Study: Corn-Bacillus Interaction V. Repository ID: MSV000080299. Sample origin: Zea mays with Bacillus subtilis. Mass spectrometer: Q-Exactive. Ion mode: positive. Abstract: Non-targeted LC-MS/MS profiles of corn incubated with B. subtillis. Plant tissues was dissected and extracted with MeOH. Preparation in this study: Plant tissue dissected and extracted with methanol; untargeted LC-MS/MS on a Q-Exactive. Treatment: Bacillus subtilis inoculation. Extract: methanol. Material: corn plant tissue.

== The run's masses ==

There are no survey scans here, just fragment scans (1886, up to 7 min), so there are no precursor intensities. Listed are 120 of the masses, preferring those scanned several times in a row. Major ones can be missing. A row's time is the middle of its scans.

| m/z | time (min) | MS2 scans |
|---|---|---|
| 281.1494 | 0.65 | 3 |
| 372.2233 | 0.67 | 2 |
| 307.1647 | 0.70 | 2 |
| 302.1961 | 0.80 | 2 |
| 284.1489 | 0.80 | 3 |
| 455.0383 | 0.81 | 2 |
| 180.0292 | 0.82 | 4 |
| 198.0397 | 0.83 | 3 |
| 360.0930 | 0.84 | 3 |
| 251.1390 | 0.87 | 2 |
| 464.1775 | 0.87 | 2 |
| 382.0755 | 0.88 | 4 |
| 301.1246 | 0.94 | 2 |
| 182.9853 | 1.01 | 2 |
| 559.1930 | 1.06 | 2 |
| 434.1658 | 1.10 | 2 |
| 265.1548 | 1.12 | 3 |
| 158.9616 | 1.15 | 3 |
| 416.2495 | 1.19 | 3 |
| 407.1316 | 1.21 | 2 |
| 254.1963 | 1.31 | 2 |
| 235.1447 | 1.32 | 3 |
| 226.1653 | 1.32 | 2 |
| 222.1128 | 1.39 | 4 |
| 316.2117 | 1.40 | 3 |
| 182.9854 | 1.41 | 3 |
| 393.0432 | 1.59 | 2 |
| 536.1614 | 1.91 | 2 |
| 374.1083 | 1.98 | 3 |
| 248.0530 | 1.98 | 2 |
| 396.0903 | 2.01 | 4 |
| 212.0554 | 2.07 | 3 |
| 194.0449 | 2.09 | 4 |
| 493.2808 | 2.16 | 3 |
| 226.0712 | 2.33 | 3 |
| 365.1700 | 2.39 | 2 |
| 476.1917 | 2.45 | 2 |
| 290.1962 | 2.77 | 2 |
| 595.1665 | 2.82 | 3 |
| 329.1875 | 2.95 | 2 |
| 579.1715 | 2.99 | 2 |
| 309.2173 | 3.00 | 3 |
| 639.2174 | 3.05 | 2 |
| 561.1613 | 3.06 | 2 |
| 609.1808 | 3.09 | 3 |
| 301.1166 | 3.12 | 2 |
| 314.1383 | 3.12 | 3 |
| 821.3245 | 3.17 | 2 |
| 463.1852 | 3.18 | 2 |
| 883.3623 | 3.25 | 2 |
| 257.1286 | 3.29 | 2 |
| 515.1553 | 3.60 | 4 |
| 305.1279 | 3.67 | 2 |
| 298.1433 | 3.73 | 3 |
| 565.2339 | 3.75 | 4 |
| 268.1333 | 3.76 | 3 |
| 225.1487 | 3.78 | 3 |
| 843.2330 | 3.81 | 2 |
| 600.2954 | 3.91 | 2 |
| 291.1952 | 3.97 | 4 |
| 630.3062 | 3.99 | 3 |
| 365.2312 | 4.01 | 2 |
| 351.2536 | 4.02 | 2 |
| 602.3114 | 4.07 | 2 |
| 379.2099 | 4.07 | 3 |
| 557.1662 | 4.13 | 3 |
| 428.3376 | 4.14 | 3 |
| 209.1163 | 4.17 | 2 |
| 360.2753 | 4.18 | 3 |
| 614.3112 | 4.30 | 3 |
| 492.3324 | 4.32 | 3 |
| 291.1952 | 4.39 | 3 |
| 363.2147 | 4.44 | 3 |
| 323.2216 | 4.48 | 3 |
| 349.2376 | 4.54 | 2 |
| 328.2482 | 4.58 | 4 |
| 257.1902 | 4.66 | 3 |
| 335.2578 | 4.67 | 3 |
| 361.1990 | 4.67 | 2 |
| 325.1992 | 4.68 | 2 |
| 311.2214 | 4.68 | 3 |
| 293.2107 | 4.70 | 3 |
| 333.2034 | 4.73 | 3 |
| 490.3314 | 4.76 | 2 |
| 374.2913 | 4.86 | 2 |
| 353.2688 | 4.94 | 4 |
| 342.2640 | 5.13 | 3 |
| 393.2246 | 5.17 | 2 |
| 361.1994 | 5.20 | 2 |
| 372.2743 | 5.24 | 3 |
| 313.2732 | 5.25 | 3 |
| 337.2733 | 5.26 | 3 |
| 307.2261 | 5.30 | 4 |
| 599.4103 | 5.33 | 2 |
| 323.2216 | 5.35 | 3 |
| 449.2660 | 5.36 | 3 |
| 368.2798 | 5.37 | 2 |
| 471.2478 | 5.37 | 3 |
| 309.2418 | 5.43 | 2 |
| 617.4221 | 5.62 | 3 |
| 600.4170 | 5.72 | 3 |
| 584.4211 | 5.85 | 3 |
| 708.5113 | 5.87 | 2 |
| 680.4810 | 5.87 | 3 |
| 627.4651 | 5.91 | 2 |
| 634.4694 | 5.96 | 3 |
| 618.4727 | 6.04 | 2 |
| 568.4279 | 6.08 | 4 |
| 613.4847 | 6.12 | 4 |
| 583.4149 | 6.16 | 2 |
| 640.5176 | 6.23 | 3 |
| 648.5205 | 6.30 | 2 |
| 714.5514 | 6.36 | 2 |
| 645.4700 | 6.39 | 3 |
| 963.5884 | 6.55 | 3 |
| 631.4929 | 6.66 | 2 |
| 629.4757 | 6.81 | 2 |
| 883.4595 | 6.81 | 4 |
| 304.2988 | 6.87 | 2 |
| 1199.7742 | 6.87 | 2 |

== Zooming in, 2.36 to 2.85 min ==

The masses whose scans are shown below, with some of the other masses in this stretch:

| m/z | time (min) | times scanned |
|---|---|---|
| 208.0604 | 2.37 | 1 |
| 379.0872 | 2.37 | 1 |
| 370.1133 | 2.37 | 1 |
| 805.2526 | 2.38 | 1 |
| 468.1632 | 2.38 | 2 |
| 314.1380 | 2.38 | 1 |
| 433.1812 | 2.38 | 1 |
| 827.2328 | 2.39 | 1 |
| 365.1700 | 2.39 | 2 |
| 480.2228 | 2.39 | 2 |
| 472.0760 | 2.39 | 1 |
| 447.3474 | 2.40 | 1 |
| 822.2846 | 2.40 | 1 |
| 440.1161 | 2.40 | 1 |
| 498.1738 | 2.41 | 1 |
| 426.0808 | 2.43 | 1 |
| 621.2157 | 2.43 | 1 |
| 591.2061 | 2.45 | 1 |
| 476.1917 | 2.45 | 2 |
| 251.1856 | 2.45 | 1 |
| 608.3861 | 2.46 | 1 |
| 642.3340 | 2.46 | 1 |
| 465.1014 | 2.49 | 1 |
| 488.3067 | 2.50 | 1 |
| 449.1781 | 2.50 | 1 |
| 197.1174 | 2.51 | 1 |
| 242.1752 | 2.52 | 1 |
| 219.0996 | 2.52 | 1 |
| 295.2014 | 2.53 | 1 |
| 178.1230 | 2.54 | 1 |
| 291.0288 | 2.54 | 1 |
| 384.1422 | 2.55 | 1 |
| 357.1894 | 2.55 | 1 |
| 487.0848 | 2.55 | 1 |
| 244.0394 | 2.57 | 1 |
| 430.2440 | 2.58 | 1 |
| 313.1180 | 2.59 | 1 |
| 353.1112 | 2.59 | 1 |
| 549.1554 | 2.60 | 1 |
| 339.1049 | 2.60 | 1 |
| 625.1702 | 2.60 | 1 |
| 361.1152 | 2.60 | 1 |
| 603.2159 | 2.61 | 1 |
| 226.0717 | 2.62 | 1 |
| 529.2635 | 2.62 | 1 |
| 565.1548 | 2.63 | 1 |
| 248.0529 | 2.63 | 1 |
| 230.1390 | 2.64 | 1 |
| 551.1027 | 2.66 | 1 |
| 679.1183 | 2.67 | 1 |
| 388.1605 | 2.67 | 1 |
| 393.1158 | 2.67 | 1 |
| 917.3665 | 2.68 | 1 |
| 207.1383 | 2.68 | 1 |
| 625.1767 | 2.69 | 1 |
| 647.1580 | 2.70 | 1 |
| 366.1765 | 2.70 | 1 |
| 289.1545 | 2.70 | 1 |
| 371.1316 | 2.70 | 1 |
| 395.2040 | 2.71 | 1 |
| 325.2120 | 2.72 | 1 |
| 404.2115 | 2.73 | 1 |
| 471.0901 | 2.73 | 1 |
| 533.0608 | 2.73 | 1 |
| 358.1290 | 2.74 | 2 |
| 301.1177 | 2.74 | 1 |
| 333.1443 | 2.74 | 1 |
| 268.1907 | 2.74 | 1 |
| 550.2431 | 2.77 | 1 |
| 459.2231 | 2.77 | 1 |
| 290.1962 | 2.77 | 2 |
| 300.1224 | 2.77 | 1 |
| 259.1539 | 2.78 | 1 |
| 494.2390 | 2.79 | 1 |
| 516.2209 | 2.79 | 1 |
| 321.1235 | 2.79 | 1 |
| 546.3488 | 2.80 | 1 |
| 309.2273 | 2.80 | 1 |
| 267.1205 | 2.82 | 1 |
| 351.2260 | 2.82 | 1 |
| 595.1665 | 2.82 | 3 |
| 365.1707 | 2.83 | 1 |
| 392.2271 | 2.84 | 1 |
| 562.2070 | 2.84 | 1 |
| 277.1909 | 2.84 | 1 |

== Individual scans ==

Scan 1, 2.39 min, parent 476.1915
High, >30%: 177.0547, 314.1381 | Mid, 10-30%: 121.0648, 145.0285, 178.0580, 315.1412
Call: Fragment formulas: 314.1381 C18H20NO4+, 177.0547 C10H9O3+, 145.0285 C9H5O2+, 121.0648 C8H9O+. C24H30NO9+; most likely C24H29NO9 as [M+H]+. No structure assigned. Estimated probability 0.99. Likely class: Organooxygen compounds.
Possible structures for C24H29NO9 [M+H]+ (probability): COc1cc(C=CC(=O)NCCc2ccc(O)cc2)ccc1OC1OC(CO)C(O)C(O)C1O, p=0.47; N-feruloyl tyramine-4-O-glucoside, COc1cc(C=CC(=O)NCCc2ccc(OC3OC(CO)C(O)C(O)C3O)cc2)ccc1O, p=0.30; something else, p=0.23

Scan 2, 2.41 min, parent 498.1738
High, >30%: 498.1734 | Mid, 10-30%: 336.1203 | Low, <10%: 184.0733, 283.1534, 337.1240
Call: Appears at about the same time as scan 1, and the two masses fit one molecule, C24H29NO9, as [M+H]+ there and [M+Na]+ here. Losses from the precursor: C6H10O5 to 336.1203. Assigned ions: 336.1203 C18H19NNaO4+, 283.1534 C15H23O5+. Tentatively COc1cc(C=CC(=O)NCCc2ccc(O)cc2)ccc1OC1OC(CO)C(O)C(O)C1O or a related isomer (C24H29NO9, [M+Na]+). Estimated probability 0.52. Likely class: Organooxygen compounds.
Possible structures for C24H29NO9 [M+Na]+ (probability): COc1cc(C=CC(=O)NCCc2ccc(O)cc2)ccc1OC1OC(CO)C(O)C(O)C1O, p=0.07; COc1cc2c(cc1OC1OC(CO)C(O)C(O)C1O)CCN1C(=O)C=C3C=CC(OC)CC321, p=0.07; something else, p=0.86

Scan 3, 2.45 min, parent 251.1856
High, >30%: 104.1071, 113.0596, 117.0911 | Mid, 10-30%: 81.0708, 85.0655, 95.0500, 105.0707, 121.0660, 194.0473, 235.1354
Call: Fragments: 117.0911 C6H13O2+, 113.0596 C6H9O2+, 105.0707 C8H9+, 95.0500 C6H7O+, 85.0655 C5H9O+, 81.0708 C6H9+. Best ion formula, uncertain: C12H27O5+. Estimated probability 0.51.

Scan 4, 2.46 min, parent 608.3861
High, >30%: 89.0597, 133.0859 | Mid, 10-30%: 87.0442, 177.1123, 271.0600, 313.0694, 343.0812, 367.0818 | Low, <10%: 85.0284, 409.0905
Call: [M+NH4]+ of C26H54O14: HO-PEG13-OH, OCCOCCOCCOCCOCCOCCOCCOCCOCCOCCOCCOCCOCCO. Estimated probability 0.92. Likely class: Organooxygen compounds.
Possible structures for C26H54O14 [M+NH4]+ (probability): HO-PEG13-OH, OCCOCCOCCOCCOCCOCCOCCOCCOCCOCCOCCOCCOCCO, p=0.92; something else, p=0.08

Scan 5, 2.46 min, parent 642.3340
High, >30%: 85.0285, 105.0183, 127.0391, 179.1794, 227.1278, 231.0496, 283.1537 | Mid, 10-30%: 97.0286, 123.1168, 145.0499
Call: Assigned product ions: 283.1537 C15H23O5+, 227.1278 C12H19O4+, 179.1794 C13H23+, 127.0391 C6H7O3+, 105.0183 C3H5O4+, 85.0285 C4H5O2+. C28H52NO15+; most likely C28H48O15 as [M+NH4]+. No structure assigned. Estimated probability 0.96.

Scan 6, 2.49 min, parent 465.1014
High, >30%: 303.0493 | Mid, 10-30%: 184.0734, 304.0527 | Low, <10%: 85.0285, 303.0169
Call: Ion formula C21H21O12+; adduct and structure open. Estimated probability 1.00.

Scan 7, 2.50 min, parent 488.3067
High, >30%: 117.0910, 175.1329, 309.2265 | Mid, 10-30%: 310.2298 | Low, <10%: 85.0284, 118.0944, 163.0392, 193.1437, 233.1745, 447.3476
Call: C21H46NO11+; most likely C21H42O11 as [M+NH4]+. No structure assigned. Estimated probability 0.99.
Possible structures for C21H42O11 [M+NH4]+ (probability): CC(O)COC(C)COC(C)COC(C)COC(C)COC1OC(CO)C(O)C(O)C1O (in silico), p=0.07; CC(CO)OCC(C)OCC(C)OCC(C)OCC(C)OC1OC(CO)C(O)C(O)C1O (in silico), p=0.06; something else, p=0.87

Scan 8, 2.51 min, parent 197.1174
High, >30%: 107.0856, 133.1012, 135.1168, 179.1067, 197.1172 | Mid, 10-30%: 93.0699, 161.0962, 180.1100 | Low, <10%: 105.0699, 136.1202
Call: Neutral formula C11H16O3 ([M+H]+); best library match Loliolide, SMILES CC1(C)CC(O)CC2(C)OC(=O)C=C12.

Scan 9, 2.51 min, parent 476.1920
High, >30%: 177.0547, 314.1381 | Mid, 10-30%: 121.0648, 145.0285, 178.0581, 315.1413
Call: Elutes with scan 2, and the two masses fit one molecule, C24H29NO9, as [M+Na]+ there and [M+H]+ here. That would make the ion C24H30NO9+.
Possible structures for C24H29NO9 [M+H]+ (probability): COc1cc(C=CC(=O)NCCc2ccc(O)cc2)ccc1OC1OC(CO)C(O)C(O)C1O, p=0.47; N-feruloyl tyramine-4-O-glucoside, COc1cc(C=CC(=O)NCCc2ccc(OC3OC(CO)C(O)C(O)C3O)cc2)ccc1O, p=0.30; something else, p=0.23

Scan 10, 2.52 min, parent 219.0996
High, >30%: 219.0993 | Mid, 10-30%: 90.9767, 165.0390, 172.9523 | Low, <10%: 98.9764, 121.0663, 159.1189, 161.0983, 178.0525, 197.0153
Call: Elutes with scan 8, and together they fit one molecule, C11H16O3, as [M+H]+ there and [M+Na]+ here. The ion is then C11H16NaO3+.

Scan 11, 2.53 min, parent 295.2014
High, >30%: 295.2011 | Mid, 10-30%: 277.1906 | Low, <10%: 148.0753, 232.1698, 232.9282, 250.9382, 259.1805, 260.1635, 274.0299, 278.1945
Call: Fragments: 277.1906 C16H25N2O2+, 260.1635 C16H22NO2+, 259.1805 C16H23N2O+, 232.1698 C15H22NO+. Ion C16H27N2O3+; neutral C16H26N2O3, RDBE 5; structure open.

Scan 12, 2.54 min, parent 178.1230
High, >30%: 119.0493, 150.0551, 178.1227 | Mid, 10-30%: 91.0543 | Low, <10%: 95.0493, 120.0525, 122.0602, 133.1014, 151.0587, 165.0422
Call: Assigned ions: 119.0493 C8H7O+, 91.0543 C7H7+. Ion formula C11H16NO+; adduct and structure open. Estimated probability 0.96.

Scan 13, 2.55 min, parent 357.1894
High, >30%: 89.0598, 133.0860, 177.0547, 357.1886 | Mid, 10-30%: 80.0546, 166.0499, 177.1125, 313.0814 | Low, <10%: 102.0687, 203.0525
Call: By mass alone: 133.0860 C6H13O3+, 89.0598 C4H9O2+. Often a marker: 133.0860 (polyethylene glycol unit), 89.0598 (polyethylene glycol unit); isomers are possible. No formula scored well. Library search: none.

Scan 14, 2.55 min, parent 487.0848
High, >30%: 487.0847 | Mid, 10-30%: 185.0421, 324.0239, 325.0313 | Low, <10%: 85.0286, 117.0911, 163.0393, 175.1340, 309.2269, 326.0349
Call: Losses from the precursor: C6H10O5 to 325.0313. Tentatively Hyperoside, O=c1c(OC2OC(CO)C(O)C(O)C2O)c(-c2ccc(O)c(O)c2)oc2cc(O)cc(O)c12 or a related isomer (C21H20O12, [M+Na]+). Estimated probability 0.62.

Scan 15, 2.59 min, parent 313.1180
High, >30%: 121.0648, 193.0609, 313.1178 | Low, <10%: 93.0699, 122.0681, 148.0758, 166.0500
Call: C17H17N2O4+; most likely C17H16N2O4 as [M+H]+. No structure assigned. A better scan would help confirm this. Estimated probability 0.81.
Possible structures (probability): O=C1COc2cc(C(=O)NC3CCCc4occc43)ccc2N1 as [M+H]+, p=0.09; Miraxanthin-III, O=C(O)C1=CC(=CC=NCCc2ccc(O)cc2)CC(C(=O)O)N1 as [M+H-H2O]+, p=0.04; O=C(C=Cc1ccc([N+](=O)[O-])cc1)NCCc1ccc(O)cc1 as [M+H]+, p=0.03; something else, p=0.84

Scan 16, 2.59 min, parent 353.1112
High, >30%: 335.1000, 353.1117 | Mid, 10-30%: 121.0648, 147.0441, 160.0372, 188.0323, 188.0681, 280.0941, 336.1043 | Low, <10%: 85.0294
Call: Losses from the precursor: H2O to 335.1000. Formula candidates: C17H16F3N2O3+ 0.78. If right, neutral C17H15F3N2O3, [M+H]+. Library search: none.

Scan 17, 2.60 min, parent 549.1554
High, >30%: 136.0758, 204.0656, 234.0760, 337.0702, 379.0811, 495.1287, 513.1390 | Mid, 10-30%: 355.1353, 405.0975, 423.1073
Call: By mass alone: 136.0758 C8H10NO+. Often a marker: 136.0758 (tyrosine immonium); isomers are possible. Formula candidates: C28H23F2N4O6+ 0.19. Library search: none.

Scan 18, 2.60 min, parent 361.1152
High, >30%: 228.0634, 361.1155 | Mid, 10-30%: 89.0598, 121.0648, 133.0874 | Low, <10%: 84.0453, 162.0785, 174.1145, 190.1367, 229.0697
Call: By mass alone: 121.0648 C8H9O+, 89.0598 C4H9O2+, 84.0453 C4H6NO+. Often a marker: 89.0598 (polyethylene glycol unit), 84.0453 (glutamate or glutamine fragment); isomers are possible. Formula candidates: C14H22N2O7P+ 0.20. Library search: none.

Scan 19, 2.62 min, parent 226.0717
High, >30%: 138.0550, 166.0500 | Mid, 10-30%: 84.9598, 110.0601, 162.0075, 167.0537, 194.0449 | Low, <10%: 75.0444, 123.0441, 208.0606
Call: Losses from the precursor: CH4O to 194.0449, C2H4O2 to 166.0500. [M+H]+ of C10H11NO5; best candidate, uncertain: HDMBOA, COc1ccc2c(c1)OC(O)C(=O)N2OC. Estimated probability 0.63.
Possible structures for C10H11NO5 [M+H]+ (probability): HDMBOA, COc1ccc2c(c1)OC(O)C(=O)N2OC, p=0.63; COC(=O)C(=O)Nc1cc(OC)ccc1O (in silico), p=0.03; something else, p=0.34

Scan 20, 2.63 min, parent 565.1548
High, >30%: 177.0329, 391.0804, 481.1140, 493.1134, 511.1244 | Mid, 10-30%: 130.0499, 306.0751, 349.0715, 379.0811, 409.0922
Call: Assigned ions: 511.1244 C26H23O11+, 493.1134 C26H21O10+. C26H29O14+; most likely C26H28O14 as [M+H]+. No structure assigned. Estimated probability 0.97.
Possible structures for C26H28O14 [M+H]+ (probability): Schaftoside, O=c1cc(-c2ccc(O)cc2)oc2c(C3OCC(O)C(O)C3O)c(O)c(C3OC(CO)C(O)C(O)C3O)c(O)c12, p=0.09; Isoschaftoside, O=c1cc(-c2ccc(O)cc2)oc2c(C3OC(CO)C(O)C(O)C3O)c(O)c(C3OCC(O)C(O)C3O)c(O)c12, p=0.08; O=c1cc(-c2ccc(O)cc2)oc2c(C3OC(CO)C(O)C(O)C3O)c(O)c(C3OC(CO)C(O)C3O)c(O)c12, p=0.04; something else, p=0.79

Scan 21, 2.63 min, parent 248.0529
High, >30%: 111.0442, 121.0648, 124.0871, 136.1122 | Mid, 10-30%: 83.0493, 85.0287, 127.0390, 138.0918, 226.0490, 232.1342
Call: Comes out with scan 19, and together they fit one molecule, C10H11NO5, as [M+H]+ there and [M+Na]+ here. The ion is then C10H11NNaO5+.

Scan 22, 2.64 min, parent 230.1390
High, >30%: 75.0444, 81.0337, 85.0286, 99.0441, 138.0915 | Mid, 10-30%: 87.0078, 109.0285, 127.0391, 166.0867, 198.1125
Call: Losses from the precursor: CH4O to 198.1125. Best ion formula, uncertain: C11H20NO4+. Estimated probability 0.85.

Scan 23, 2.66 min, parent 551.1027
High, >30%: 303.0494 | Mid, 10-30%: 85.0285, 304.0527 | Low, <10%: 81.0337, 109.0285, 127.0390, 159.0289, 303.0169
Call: C24H23O15+; most likely C24H22O15 as [M+H]+. No structure assigned. Estimated probability 0.97. Likely class: Flavonoids.

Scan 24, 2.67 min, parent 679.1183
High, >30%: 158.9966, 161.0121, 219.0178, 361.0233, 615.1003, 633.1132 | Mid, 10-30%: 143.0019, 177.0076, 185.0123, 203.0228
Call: Losses from the precursor: CH2O2 to 633.1132, CH2O2 + H2O to 615.1003. Formula candidates: C26H33O17P2+ 0.20. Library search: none.

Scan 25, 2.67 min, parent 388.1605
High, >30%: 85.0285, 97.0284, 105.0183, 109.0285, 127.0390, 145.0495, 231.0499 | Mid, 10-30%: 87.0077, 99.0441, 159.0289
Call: C17H26NO9+; most likely C17H22O9 as [M+NH4]+. No structure assigned. Estimated probability 0.99. Likely class: Organooxygen compounds.
Possible structures for C17H22O9 [M+NH4]+ (probability): O=C(O)CC(=O)OCC1OC(OCCc2ccccc2)C(O)C(O)C1O (in silico), p=0.15; something else, p=0.85

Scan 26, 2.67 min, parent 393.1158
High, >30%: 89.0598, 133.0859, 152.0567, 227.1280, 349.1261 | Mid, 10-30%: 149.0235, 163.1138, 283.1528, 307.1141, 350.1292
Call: Elutes with scan 25, and the two masses fit one molecule, C17H22O9, as [M+NH4]+ there and [M+Na]+ here. Without that clue: Losses from the precursor: CO2 to 349.1261, C3H2O3 to 307.1141. By mass alone: 133.0859 C6H13O3+, 89.0598 C4H9O2+. Often a marker: 133.0859 (polyethylene glycol unit), 89.0598 (polyethylene glycol unit); isomers are possible. No formula scored well. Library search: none.

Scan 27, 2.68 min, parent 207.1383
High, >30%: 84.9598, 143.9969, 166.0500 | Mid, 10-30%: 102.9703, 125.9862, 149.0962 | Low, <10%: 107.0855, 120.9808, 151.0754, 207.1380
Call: Ion formula C13H19O2+; adduct and structure open. A better scan would help confirm this. Some main peaks are unassigned, so the spectrum may be mixed.

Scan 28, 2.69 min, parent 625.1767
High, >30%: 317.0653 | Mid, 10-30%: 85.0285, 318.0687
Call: Assigned ions: 317.0653 C16H13O7+, 85.0285 C4H5O2+. isorhamnetin-3-O-rutinoside, C28H32O16, [M+H]+, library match (level 2). SMILES C1(Oc2c(-c3ccc(O)c(OC)c3)oc3cc(O)cc(O)c3c2=O)OC(COC2OC(C)C(O)C(O)C2O)C(O)C(O)C1O The isomer Isorhamnetin 3-O-neohesperidoside (COc1cc(-c2oc3cc(O)cc(O)c3c(=O)c2OC2OC(CO)C(O)C(O)C2OC2OC(C)C(O)C(O)C2O)ccc1O) fits about as well. (Phenylpropanoids and polyketides > Flavonoids)

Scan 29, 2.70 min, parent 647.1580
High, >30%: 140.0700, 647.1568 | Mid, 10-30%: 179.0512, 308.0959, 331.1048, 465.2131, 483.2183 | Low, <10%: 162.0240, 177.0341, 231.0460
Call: Elutes with scan 28, and together they fit one molecule, C28H32O16, as [M+H]+ there and [M+Na]+ here. The ion is then C28H32NaO16+.

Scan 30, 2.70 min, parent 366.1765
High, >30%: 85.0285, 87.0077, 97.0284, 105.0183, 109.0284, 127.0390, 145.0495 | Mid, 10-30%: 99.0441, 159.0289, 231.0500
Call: Peaks explained: 145.0495 C6H9O4+, 127.0390 C6H7O3+, 105.0183 C3H5O4+, 97.0284 C5H5O2+, 87.0077 C3H3O3+, 85.0285 C4H5O2+. C15H28NO9+; most likely C15H24O9 as [M+NH4]+. No structure assigned. Estimated probability 0.99.
Possible structures for C15H24O9 [M+NH4]+ (probability): CCC=CCCOC1OC(COC(=O)CC(=O)O)C(O)C(O)C1O, p=0.43; something else, p=0.57

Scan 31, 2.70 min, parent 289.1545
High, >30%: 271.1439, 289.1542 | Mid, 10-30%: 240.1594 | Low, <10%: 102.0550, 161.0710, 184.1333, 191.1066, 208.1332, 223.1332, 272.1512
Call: Losses from the precursor: H2O to 271.1439. Fragment formulas: 271.1439 C16H19N2O2+, 208.1332 C12H18NO2+, 191.1066 C12H15O2+, 184.1333 C10H18NO2+. Best ion formula, uncertain: C16H21N2O3+. Estimated probability 0.63.

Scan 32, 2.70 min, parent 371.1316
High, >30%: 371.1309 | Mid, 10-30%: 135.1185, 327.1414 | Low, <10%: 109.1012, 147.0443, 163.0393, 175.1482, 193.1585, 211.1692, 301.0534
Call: Appears at about the same time as scan 30, and the two masses fit one molecule, C15H24O9, as [M+NH4]+ there and [M+Na]+ here. Without that clue: Losses from the precursor: CO2 to 327.1414. By mass alone: 109.1012 C8H13+. No formula scored well. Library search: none.

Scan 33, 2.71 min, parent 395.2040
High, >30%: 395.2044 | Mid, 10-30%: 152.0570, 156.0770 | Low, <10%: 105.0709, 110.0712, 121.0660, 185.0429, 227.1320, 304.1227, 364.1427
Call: Ion formula C19H32NaO7+; adduct and structure open. Another ion of the same compound would help confirm this.

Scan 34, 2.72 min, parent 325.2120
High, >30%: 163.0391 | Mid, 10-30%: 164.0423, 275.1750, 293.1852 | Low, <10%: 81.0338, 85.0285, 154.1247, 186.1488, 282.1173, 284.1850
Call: Losses from the precursor: CH4O to 293.1852. By mass alone: 85.0285 C4H5O2+, 81.0338 C5H5O+. No formula scored well. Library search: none.

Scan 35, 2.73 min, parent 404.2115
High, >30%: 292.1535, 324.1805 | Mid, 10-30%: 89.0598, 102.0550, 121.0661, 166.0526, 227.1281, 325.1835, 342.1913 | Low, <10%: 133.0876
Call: By mass alone: 102.0550 C4H8NO2+, 89.0598 C4H9O2+. Often a marker: 89.0598 (polyethylene glycol unit); isomers are possible. No formula scored well. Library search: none.

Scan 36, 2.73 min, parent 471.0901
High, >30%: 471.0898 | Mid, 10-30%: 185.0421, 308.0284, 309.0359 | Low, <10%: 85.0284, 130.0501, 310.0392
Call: Losses from the precursor: C6H10O5 to 309.0359. Likely Kaempferol-3-O-glucoside, O=c1c(OC2OC(CO)C(O)C(O)C2O)c(-c2ccc(O)cc2)oc2cc(O)cc(O)c12 or a close isomer (C21H20O11, [M+Na]+). Estimated probability 0.82. Likely class: Flavonoids.

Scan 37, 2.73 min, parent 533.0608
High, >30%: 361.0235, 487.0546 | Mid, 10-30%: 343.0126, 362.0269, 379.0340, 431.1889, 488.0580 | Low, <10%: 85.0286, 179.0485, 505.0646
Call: Losses from the precursor: CH2O2 to 487.0546. By mass alone: 85.0286 C4H5O2+. No formula scored well. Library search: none.

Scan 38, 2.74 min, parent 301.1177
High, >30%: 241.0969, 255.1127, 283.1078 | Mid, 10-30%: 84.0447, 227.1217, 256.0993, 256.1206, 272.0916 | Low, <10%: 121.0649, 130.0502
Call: Ion formula C16H17N2O4+; adduct and structure open. Estimated probability 0.96.

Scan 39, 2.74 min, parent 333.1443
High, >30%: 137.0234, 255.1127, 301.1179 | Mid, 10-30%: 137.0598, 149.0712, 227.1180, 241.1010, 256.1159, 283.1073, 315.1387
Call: Losses from the precursor: CH4O to 301.1179. C17H21N2O5+; most likely C17H20N2O5 as [M+H]+. No structure assigned. Estimated probability 0.83.

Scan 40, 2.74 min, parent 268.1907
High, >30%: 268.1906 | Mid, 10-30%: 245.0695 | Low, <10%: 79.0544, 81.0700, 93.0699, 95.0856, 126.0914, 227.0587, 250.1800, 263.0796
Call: Losses from the precursor: H2O to 250.1800. Ion formula C15H26NO3+; adduct and structure open. Estimated probability 0.99.

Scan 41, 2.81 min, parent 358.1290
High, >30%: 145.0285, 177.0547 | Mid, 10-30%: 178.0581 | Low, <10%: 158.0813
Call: Best ion formula, uncertain: C19H20NO6+. Estimated probability 0.83.

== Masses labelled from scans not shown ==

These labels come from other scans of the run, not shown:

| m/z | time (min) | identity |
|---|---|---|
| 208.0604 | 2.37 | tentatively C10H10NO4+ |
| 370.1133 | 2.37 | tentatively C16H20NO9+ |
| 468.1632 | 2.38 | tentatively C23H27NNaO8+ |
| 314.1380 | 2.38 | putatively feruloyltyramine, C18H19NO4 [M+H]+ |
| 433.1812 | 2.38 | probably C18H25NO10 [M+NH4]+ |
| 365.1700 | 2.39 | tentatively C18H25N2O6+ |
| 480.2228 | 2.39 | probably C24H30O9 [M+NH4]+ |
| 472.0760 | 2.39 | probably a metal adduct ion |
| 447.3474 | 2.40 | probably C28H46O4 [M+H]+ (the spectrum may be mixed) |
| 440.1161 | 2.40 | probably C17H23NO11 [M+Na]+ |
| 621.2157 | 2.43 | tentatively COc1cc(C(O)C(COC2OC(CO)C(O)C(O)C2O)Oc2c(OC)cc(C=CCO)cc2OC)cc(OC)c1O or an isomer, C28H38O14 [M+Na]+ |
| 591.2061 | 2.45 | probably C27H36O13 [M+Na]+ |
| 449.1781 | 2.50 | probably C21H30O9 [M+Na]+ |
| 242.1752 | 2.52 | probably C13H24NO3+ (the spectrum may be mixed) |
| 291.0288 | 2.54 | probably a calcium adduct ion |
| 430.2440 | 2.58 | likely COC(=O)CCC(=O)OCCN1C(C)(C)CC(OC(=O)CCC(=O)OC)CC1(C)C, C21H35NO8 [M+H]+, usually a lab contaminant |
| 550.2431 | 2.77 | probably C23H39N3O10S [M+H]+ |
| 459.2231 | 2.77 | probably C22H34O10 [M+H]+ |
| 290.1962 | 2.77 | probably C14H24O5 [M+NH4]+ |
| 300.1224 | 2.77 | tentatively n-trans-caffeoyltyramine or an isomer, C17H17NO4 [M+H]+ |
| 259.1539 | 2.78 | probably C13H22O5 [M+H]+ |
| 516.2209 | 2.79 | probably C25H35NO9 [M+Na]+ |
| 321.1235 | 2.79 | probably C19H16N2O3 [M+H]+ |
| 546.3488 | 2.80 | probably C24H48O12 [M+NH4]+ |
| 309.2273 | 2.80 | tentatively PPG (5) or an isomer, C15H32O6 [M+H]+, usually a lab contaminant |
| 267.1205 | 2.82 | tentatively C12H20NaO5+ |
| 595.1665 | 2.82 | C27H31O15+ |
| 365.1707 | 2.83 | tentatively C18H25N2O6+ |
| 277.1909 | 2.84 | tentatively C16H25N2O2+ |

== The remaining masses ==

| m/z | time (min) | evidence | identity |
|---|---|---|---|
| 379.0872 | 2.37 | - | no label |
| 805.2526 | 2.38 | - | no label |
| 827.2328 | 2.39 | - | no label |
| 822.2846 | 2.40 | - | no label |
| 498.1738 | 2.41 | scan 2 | tentatively COc1cc(C=CC(=O)NCCc2ccc(O)cc2)ccc1OC1OC(CO)C(O)C(O)C1O or an isomer, C24H29NO9 [M+Na]+ |
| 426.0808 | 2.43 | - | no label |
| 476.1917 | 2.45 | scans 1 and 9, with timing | probably [M+H]+ of the molecule that gives 498.1738 (C24H29NO9) |
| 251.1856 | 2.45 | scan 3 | tentatively C12H27O5+ |
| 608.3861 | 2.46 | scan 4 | HO-PEG13-OH, C26H54O14 [M+NH4]+, usually a lab contaminant |
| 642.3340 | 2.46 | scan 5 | probably C28H48O15 [M+NH4]+ |
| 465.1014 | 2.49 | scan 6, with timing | probably [M+H]+ of the molecule that gives 487.0848 (tentatively Hyperoside or an isomer) |
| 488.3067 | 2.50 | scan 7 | probably C21H42O11 [M+NH4]+ |
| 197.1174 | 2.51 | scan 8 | putatively Loliolide, C11H16O3 [M+H]+ |
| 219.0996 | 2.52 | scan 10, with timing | probably [M+Na]+ of the molecule that gives 197.1174 (putatively Loliolide) |
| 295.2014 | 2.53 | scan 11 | C16H27N2O3+ |
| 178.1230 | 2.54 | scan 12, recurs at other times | C11H16NO+ (perhaps background, or a peak's tail) |
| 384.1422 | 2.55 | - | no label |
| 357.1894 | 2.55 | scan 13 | no label |
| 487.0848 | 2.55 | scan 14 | tentatively Hyperoside or an isomer, C21H20O12 [M+Na]+ |
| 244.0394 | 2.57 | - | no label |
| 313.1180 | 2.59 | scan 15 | probably C17H16N2O4 [M+H]+ |
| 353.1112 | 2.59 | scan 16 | no label |
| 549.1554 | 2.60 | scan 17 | no label |
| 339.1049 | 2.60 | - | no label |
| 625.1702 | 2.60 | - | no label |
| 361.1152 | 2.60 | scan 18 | no label |
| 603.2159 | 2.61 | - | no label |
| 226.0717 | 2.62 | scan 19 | tentatively HDMBOA, C10H11NO5 [M+H]+ |
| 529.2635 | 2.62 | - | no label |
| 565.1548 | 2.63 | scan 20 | probably C26H28O14 [M+H]+ |
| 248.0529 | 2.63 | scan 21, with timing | probably [M+Na]+ of the molecule that gives 226.0717 (tentatively HDMBOA) |
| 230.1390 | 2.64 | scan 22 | tentatively C11H20NO4+ |
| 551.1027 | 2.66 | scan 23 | probably C24H22O15 [M+H]+ |
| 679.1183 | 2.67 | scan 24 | no label |
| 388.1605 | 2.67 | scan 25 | probably C17H22O9 [M+NH4]+ |
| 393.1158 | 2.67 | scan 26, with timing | probably [M+Na]+ of the molecule that gives 388.1605 (C17H22O9) |
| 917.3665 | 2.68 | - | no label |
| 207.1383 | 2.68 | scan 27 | probably C13H19O2+ (the spectrum may be mixed) |
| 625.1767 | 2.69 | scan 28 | putatively isorhamnetin-3-O-rutinoside or an isomer, C28H32O16 [M+H]+ |
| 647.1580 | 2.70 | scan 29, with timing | probably [M+Na]+ of the molecule that gives 625.1767 (putatively isorhamnetin-3-O-rutinoside or an isomer) |
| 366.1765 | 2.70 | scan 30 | probably C15H24O9 [M+NH4]+ |
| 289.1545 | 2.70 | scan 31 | tentatively C16H21N2O3+ |
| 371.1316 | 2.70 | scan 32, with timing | probably [M+Na]+ of the molecule that gives 366.1765 (C15H24O9) |
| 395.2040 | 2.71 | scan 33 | probably C19H32NaO7+ |
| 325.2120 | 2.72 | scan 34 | no label |
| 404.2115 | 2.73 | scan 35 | no label |
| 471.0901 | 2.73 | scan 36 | likely Kaempferol-3-O-glucoside or an isomer, C21H20O11 [M+Na]+ |
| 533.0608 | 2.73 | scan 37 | no label |
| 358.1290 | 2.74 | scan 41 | tentatively C19H20NO6+ |
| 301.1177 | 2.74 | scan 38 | C16H17N2O4+ |
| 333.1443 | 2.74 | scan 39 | probably C17H20N2O5 [M+H]+ |
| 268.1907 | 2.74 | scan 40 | C15H26NO3+ |
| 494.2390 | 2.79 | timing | probably [M+H]+ of the molecule that gives 516.2209 (C25H35NO9) |
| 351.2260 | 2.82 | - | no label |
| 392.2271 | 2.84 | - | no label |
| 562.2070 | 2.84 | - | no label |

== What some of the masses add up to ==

- At 2.41 min, 2 masses probably come from one molecule, tentatively COc1cc(C=CC(=O)NCCc2ccc(O)cc2)ccc1OC1OC(CO)C(O)C(O)C1O or an isomer (C24H29NO9): 498.1738 [M+Na]+ and 476.1917 [M+H]+.
- At 2.51 min, 2 masses probably come from one molecule, putatively Loliolide (C11H16O3): 197.1174 [M+H]+ and 219.0996 [M+Na]+.
- At 2.55 min, 2 masses probably come from one molecule, tentatively Hyperoside or an isomer (C21H20O12): 487.0848 [M+Na]+ and 465.1014 [M+H]+.
- At 2.62 min, 2 masses probably come from one molecule, tentatively HDMBOA (C10H11NO5): 226.0717 [M+H]+ and 248.0529 [M+Na]+.
- At 2.67 min, 2 masses probably come from one molecule, C17H22O9: 388.1605 [M+NH4]+ and 393.1158 [M+Na]+.
- At 2.69 min, 2 masses probably come from one molecule, putatively isorhamnetin-3-O-rutinoside or an isomer (C28H32O16): 625.1767 [M+H]+ and 647.1580 [M+Na]+.
- At 2.70 min, 2 masses probably come from one molecule, C15H24O9: 366.1765 [M+NH4]+ and 371.1316 [M+Na]+.
- At 2.79 min, 2 masses probably come from one molecule, C25H35NO9: 516.2209 [M+Na]+ and 494.2390 [M+H]+.